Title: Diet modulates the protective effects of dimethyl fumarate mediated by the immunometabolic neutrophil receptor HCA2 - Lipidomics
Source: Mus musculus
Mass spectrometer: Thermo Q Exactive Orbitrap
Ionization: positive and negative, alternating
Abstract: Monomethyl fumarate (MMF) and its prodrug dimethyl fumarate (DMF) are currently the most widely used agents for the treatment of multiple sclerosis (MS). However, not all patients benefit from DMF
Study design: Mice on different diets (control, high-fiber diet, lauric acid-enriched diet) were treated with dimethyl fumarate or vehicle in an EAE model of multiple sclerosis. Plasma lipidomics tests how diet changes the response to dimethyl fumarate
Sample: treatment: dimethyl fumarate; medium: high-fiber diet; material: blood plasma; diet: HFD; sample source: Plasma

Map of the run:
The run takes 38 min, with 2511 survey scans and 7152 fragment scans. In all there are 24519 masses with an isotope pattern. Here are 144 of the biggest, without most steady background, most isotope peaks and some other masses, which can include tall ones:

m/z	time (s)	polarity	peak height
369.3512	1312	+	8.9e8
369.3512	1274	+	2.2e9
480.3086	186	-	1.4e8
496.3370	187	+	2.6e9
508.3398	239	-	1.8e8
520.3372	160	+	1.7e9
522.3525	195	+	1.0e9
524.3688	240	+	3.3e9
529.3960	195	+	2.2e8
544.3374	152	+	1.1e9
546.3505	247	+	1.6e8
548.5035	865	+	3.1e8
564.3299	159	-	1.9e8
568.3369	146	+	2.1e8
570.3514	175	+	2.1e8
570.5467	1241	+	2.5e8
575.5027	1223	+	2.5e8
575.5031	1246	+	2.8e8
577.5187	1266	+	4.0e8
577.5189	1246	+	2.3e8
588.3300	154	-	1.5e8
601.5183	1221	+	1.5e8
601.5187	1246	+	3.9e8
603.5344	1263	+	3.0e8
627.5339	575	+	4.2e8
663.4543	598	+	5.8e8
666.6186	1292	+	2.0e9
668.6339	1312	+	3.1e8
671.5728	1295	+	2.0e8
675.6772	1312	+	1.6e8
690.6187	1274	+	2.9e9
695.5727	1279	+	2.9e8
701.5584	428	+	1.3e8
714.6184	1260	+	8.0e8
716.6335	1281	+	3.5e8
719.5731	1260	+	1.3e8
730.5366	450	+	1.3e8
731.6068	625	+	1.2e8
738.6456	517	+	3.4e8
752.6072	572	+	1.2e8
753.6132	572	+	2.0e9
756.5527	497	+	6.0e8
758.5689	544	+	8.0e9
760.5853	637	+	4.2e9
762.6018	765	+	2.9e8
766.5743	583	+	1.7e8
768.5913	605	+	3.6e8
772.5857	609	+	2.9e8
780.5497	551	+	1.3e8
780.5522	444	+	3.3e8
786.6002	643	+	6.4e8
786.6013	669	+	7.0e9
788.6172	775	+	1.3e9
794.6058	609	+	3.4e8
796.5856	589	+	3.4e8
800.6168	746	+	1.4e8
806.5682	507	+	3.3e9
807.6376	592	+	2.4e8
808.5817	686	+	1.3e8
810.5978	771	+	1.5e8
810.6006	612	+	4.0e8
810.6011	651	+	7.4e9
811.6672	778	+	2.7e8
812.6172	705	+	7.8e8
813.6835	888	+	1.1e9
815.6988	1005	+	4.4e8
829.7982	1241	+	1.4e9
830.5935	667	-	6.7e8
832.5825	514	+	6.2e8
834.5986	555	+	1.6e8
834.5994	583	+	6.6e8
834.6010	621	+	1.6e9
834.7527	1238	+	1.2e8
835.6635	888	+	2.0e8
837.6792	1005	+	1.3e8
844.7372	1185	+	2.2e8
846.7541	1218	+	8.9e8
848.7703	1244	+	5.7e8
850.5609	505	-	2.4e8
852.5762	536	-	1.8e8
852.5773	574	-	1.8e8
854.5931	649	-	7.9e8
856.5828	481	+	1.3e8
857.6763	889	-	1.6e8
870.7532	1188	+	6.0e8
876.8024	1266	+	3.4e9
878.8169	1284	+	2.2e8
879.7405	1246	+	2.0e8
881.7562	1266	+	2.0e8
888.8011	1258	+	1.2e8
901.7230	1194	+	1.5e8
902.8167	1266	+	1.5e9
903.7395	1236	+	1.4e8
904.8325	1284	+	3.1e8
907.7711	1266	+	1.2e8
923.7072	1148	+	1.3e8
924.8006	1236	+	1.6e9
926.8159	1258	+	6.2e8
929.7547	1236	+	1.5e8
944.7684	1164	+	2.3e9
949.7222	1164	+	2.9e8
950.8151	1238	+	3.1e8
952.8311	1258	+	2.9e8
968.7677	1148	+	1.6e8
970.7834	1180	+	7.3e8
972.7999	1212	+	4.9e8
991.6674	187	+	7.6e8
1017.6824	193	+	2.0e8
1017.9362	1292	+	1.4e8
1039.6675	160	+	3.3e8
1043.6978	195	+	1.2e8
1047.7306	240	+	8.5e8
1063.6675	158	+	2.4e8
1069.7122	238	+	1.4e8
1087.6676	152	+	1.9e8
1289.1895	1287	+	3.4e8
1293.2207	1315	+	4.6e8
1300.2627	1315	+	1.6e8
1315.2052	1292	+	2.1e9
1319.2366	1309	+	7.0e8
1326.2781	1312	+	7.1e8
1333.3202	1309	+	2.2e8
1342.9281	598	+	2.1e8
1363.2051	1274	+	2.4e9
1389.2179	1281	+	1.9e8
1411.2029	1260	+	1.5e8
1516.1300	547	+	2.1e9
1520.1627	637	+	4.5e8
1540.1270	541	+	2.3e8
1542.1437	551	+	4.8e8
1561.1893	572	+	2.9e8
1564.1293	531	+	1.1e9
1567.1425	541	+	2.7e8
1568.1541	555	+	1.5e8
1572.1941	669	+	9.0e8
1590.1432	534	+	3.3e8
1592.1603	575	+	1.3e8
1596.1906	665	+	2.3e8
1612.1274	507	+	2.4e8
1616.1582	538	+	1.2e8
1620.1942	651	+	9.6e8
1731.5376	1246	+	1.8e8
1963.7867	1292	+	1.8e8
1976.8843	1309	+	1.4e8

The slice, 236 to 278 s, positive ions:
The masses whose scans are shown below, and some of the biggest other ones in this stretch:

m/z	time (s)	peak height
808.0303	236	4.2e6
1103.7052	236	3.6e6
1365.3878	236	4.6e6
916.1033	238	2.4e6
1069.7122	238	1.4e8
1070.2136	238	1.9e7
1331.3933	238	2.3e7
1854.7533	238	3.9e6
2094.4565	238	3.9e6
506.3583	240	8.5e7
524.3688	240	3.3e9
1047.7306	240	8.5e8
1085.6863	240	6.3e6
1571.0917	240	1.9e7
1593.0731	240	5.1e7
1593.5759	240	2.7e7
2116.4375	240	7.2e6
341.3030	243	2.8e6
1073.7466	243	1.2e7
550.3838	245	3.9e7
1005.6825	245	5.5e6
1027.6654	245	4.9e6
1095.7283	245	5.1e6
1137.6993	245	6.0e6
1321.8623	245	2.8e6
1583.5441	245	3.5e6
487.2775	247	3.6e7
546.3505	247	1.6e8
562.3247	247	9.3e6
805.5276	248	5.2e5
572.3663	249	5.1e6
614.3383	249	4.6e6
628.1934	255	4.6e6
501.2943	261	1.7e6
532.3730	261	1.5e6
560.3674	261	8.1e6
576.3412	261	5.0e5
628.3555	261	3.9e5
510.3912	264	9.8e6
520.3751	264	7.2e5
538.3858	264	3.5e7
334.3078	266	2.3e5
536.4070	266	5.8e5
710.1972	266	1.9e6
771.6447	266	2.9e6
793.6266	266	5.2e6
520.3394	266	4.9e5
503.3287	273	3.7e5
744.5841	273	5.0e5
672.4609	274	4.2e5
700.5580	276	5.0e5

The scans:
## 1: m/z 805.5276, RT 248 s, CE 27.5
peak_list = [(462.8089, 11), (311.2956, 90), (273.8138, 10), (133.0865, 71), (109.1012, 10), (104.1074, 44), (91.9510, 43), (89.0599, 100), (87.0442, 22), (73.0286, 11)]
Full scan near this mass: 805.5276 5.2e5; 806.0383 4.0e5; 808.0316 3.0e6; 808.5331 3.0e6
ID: By mass alone: 109.1012 C8H13+, 104.1074 C5H14NO+, 89.0599 C4H9O2+, 87.0442 C4H7O2+, 73.0286 C3H5O2+. Often a marker: 104.1074 (choline), 89.0599 (polyethylene glycol unit); isomers are possible.

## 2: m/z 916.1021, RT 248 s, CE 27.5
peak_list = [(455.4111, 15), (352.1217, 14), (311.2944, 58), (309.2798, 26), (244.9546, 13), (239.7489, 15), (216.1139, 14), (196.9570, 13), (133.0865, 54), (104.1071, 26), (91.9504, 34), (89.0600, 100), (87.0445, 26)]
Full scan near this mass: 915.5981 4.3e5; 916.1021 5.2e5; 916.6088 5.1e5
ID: By mass alone: 104.1071 C5H14NO+, 89.0600 C4H9O2+, 87.0445 C4H7O2+. Often a marker: 104.1071 (choline), 89.0600 (polyethylene glycol unit); isomers are possible.

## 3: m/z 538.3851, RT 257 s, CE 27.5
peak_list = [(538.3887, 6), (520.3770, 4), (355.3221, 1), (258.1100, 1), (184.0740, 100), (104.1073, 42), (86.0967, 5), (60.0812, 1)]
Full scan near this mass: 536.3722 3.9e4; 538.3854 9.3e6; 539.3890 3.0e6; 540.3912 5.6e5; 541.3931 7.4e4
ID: lysophosphatidylcholine; LPC 19:0; C27H56NO7P; [M+H]+.
Peak assignments: 538.3887: C27H57NO7P+ precursor; 520.3770: C27H55NO6P+ (H2O lost); 184.0740: C5H15NO4P+; 104.1073: C5H14NO+; 86.0967: C5H12N+

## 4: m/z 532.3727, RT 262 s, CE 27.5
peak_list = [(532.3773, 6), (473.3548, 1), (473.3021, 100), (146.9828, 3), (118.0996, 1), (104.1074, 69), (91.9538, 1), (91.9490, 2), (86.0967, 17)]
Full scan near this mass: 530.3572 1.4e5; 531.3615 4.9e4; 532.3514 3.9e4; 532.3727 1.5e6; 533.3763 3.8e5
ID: Probably LPC O-18:0, C26H56NO6P, as [M+Na]+.
Peak assignments: 532.3773: C26H56NNaO6P+ precursor; 473.3021: C23H47NaO6P+ (C3H9N lost); 104.1074: C5H14NO+; 86.0967: C5H12N+

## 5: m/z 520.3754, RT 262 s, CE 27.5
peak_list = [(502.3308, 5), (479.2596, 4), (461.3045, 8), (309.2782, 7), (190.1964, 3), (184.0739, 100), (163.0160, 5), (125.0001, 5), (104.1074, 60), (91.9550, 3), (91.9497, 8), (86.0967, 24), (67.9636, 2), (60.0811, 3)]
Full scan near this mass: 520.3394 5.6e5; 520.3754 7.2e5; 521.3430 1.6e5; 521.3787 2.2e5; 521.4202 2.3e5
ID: Appears at about the same time as scan 3, and together they fit one molecule, C27H56NO7P, as [M+H]+ there and [M+H-H2O]+ here. The ion is then C27H55NO6P+.
Peak assignments: 461.3045: C24H46O6P+ (C3H9N lost); 309.2782: C20H37O2+; 184.0739: C5H15NO4P+; 163.0160: C5H8O4P+; 125.0001: C2H6O4P+; 104.1074: C5H14NO+; 86.0967: C5H12N+

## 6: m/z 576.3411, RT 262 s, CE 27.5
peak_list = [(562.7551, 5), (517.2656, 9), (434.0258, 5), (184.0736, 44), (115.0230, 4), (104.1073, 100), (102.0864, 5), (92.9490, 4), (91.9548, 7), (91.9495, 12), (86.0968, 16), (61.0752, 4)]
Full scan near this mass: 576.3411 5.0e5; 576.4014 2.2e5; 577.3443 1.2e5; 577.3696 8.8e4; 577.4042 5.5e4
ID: Comes out with scan 3, and together they fit one molecule, C27H56NO7P, as [M+H]+ there and [M+K]+ here. That would make the ion C27H56KNO7P+.
Peak assignments: 104.1073: C5H14NO+; 86.0968: C5H12N+

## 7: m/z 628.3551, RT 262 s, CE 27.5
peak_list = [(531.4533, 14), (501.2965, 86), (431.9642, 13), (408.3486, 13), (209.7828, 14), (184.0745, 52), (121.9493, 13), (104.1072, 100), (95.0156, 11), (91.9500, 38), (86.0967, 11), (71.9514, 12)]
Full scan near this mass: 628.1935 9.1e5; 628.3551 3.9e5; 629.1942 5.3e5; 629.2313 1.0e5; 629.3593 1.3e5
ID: By mass alone: 104.1072 C5H14NO+, 86.0967 C5H12N+. Often a marker: 104.1072 (choline); isomers are possible. The spectrum may be mixed.

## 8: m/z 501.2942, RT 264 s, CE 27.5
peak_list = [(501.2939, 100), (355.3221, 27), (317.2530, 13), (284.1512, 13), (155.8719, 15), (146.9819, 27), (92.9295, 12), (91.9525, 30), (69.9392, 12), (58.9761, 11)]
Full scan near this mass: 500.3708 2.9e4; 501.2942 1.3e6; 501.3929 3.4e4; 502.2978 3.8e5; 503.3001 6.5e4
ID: Ion formula C24H47NaO7P+; adduct and structure open. Another ion of the same compound would help confirm this.

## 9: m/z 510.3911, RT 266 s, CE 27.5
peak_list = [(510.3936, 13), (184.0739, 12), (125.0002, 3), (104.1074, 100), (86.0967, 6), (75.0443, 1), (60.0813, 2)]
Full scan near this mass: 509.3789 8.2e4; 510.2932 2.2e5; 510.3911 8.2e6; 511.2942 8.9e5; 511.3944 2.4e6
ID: Appears at about the same time as scan 4, and together they fit one molecule, C26H56NO6P, as [M+Na]+ there and [M+H]+ here. C26H56NO6P, seen as [M+H]+: LPC O-18:0.
Peak assignments: 510.3936: C26H57NO6P+ precursor; 184.0739: C5H15NO4P+; 125.0002: C2H6O4P+; 104.1074: C5H14NO+; 86.0967: C5H12N+; 75.0443: C3H7O2+; 60.0813: C3H10N+

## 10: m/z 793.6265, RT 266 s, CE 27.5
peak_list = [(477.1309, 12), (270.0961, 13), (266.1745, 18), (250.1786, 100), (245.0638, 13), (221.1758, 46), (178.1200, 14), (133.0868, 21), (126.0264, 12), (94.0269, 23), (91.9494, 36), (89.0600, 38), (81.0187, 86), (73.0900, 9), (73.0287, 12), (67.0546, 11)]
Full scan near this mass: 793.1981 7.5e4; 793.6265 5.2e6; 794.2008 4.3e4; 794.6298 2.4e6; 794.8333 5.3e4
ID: By mass alone: 89.0600 C4H9O2+, 73.0287 C3H5O2+, 67.0546 C5H7+. Often a marker: 89.0600 (polyethylene glycol unit); isomers are possible.

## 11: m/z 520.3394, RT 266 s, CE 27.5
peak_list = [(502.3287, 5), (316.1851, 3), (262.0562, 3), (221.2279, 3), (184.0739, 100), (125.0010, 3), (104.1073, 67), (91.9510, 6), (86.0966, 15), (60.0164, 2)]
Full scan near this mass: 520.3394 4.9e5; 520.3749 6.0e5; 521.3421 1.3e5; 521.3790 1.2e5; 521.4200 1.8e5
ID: Ion C26H51NO7P+, likely [M+H]+ of C26H50NO7P; structure open. The spectrum may be mixed.
Peak assignments: 502.3287: C26H49NO6P+ (H2O lost); 184.0739: C5H15NO4P+; 104.1073: C5H14NO+; 86.0966: C5H12N+

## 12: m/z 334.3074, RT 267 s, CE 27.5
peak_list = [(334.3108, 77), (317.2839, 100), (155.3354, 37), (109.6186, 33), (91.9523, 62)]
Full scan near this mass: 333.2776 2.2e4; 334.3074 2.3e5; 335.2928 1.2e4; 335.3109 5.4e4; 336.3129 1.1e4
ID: Ion formula C22H40NO+; adduct and structure open. A better scan would help confirm this.

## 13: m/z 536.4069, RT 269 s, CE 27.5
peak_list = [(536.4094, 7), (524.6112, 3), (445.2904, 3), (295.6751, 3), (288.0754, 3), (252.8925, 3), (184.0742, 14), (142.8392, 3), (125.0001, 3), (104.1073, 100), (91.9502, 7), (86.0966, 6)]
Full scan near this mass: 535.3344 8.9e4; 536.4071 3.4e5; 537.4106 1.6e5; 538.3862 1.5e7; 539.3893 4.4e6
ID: Ion C28H59NO6P+, likely [M+H]+ of C28H58NO6P; structure open.
Peak assignments: 536.4094: C28H59NO6P+ precursor; 184.0742: C5H15NO4P+; 104.1073: C5H14NO+; 86.0966: C5H12N+

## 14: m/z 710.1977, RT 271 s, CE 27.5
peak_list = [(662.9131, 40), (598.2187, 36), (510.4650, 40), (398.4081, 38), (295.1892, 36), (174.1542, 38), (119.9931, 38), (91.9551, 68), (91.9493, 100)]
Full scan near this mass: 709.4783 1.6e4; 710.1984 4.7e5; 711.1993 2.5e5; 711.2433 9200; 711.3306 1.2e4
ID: Likely siloxane background ion. A better scan would help confirm this.

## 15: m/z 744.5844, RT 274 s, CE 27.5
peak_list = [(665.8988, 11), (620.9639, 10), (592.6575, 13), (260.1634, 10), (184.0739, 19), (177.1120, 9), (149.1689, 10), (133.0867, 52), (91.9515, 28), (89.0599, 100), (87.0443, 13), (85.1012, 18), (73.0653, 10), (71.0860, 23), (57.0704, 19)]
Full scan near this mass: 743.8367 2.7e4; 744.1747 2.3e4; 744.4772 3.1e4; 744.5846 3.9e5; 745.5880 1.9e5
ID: Tentatively CCCCCCCCCCCCCCCCOCCOCCOCCOCCOCCOCCOCCOCCOCCOCCOCCO or a related isomer (C38H78O12, [M+NH4]+).
Peak assignments: 177.1120: C8H17O4+; 133.0867: C6H13O3+; 89.0599: C4H9O2+; 87.0443: C4H7O2+; 85.1012: C6H13+; 73.0653: C4H9O+; 71.0860: C5H11+; 57.0704: C4H9+

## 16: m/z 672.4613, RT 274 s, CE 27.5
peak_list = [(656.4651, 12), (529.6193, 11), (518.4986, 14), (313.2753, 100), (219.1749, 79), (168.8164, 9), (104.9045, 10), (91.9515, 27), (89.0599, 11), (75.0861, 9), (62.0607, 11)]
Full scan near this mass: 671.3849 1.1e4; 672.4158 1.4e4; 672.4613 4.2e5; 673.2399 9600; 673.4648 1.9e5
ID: By mass alone: 89.0599 C4H9O2+, 62.0607 C2H8NO+. Formula candidates: C36H67NO8P+ 0.36; C43H62NO5+ 0.15.

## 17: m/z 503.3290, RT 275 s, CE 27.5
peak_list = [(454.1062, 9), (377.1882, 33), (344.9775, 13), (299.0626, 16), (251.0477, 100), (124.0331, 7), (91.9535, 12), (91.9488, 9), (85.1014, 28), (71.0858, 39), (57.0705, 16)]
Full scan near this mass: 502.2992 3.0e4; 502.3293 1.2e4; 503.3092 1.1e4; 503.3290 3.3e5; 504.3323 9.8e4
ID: Ion C30H48O4P+, likely [M+H]+ of C30H47O4P; structure open.
Peak assignments: 377.1882: C21H30O4P+; 251.0477: C12H12O4P+; 85.1014: C6H13+; 71.0858: C5H11+; 57.0705: C4H9+
Possible structures for C30H47O4P [M+H]+ (probability): bis(4-nonylphenyl) hydrogen phosphate, CCCCCCCCCc1ccc(OP(=O)(O)Oc2ccc(CCCCCCCCC)cc2)cc1 0.23; CC(C)CCCCCCc1ccc(OP(=O)(O)Oc2ccc(CCCCCCC(C)C)cc2)cc1 (in silico) 0.05; other 0.72

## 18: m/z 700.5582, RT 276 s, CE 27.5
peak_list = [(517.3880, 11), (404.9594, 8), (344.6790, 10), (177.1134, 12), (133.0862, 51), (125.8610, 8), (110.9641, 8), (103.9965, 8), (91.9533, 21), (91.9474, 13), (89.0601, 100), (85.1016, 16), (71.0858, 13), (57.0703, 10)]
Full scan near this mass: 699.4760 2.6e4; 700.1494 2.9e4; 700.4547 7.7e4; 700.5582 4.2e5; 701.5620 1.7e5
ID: Tentatively CCCCCCCCCCCCCCCCOCCOCCOCCOCCOCCOCCOCCOCCOCCOCCO or a related isomer (C36H74O11, [M+NH4]+). Class: Organooxygen compounds.
Peak assignments: 177.1134: C8H17O4+; 133.0862: C6H13O3+; 89.0601: C4H9O2+; 85.1016: C6H13+; 71.0858: C5H11+; 57.0703: C4H9+

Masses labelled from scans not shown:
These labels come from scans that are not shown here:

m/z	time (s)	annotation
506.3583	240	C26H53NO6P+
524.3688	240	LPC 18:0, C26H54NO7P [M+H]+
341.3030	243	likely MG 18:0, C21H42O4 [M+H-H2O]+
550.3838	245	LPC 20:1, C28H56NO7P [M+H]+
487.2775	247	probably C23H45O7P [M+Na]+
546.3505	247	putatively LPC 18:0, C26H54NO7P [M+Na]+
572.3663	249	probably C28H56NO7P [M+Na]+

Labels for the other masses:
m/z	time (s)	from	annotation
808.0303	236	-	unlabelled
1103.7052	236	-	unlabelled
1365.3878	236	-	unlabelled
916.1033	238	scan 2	unlabelled
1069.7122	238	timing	probably [2M+Na]+ of the molecule that gives 524.3688 (LPC 18:0)
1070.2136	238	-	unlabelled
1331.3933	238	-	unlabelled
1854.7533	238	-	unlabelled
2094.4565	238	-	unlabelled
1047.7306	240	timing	probably [2M+H]+ of the molecule that gives 524.3688 (LPC 18:0)
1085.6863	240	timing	probably [2M+K]+ of the molecule that gives 524.3688 (LPC 18:0)
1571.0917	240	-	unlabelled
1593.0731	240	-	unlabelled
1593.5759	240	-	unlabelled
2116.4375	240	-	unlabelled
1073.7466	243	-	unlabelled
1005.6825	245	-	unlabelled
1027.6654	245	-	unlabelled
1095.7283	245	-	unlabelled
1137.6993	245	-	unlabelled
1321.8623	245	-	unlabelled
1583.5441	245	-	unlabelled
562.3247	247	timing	probably [M+K]+ of the molecule that gives 546.3505 (putatively LPC 18:0)
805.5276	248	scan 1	unlabelled
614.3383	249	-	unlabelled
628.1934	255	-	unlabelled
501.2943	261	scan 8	probably C24H47NaO7P+
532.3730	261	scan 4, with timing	probably [M+Na]+ of the molecule that gives 510.3912 (putatively LPC O-18:0)
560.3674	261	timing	probably [M+Na]+ of the molecule that gives 538.3858 (LPC 19:0)
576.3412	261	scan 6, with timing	probably [M+K]+ of the molecule that gives 538.3858 (LPC 19:0)
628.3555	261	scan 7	unlabelled
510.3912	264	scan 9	putatively LPC O-18:0, C26H56NO6P [M+H]+
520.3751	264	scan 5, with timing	probably [M+H-H2O]+ of the molecule that gives 538.3858 (LPC 19:0)
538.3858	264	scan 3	LPC 19:0, C27H56NO7P [M+H]+
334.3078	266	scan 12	probably C22H40NO+
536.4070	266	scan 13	probably C28H58NO6P [M+H]+
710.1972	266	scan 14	probably a siloxane background ion
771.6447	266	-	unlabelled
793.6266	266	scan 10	unlabelled
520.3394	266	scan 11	probably C26H50NO7P [M+H]+ (the spectrum may be mixed)
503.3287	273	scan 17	probably C30H47O4P [M+H]+
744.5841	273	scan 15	tentatively CCCCCCCCCCCCCCCCOCCOCCOCCOCCOCCOCCOCCOCCOCCOCCOCCO or an isomer, C38H78O12 [M+NH4]+, usually a lab contaminant
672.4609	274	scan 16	unlabelled
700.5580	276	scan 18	tentatively CCCCCCCCCCCCCCCCOCCOCCOCCOCCOCCOCCOCCOCCOCCOCCO or an isomer, C36H74O11 [M+NH4]+, usually a lab contaminant

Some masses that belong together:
- At 240 s, 4 masses probably come from one molecule, LPC 18:0 (C26H54NO7P): 524.3688 [M+H]+, 1047.7306 [2M+H]+, 1069.7122 [2M+Na]+ and 1085.6863 [2M+K]+.
- At 247 s, 2 masses probably come from one molecule, putatively LPC 18:0 (C26H54NO7P): 546.3505 [M+Na]+ and 562.3247 [M+K]+.
- At 264 s, 4 masses probably come from one molecule, LPC 19:0 (C27H56NO7P): 538.3858 [M+H]+, 560.3674 [M+Na]+, 576.3412 [M+K]+ and 520.3751 [M+H-H2O]+.
- At 264 s, 2 masses probably come from one molecule, putatively LPC O-18:0 (C26H56NO6P): 510.3912 [M+H]+ and 532.3730 [M+Na]+.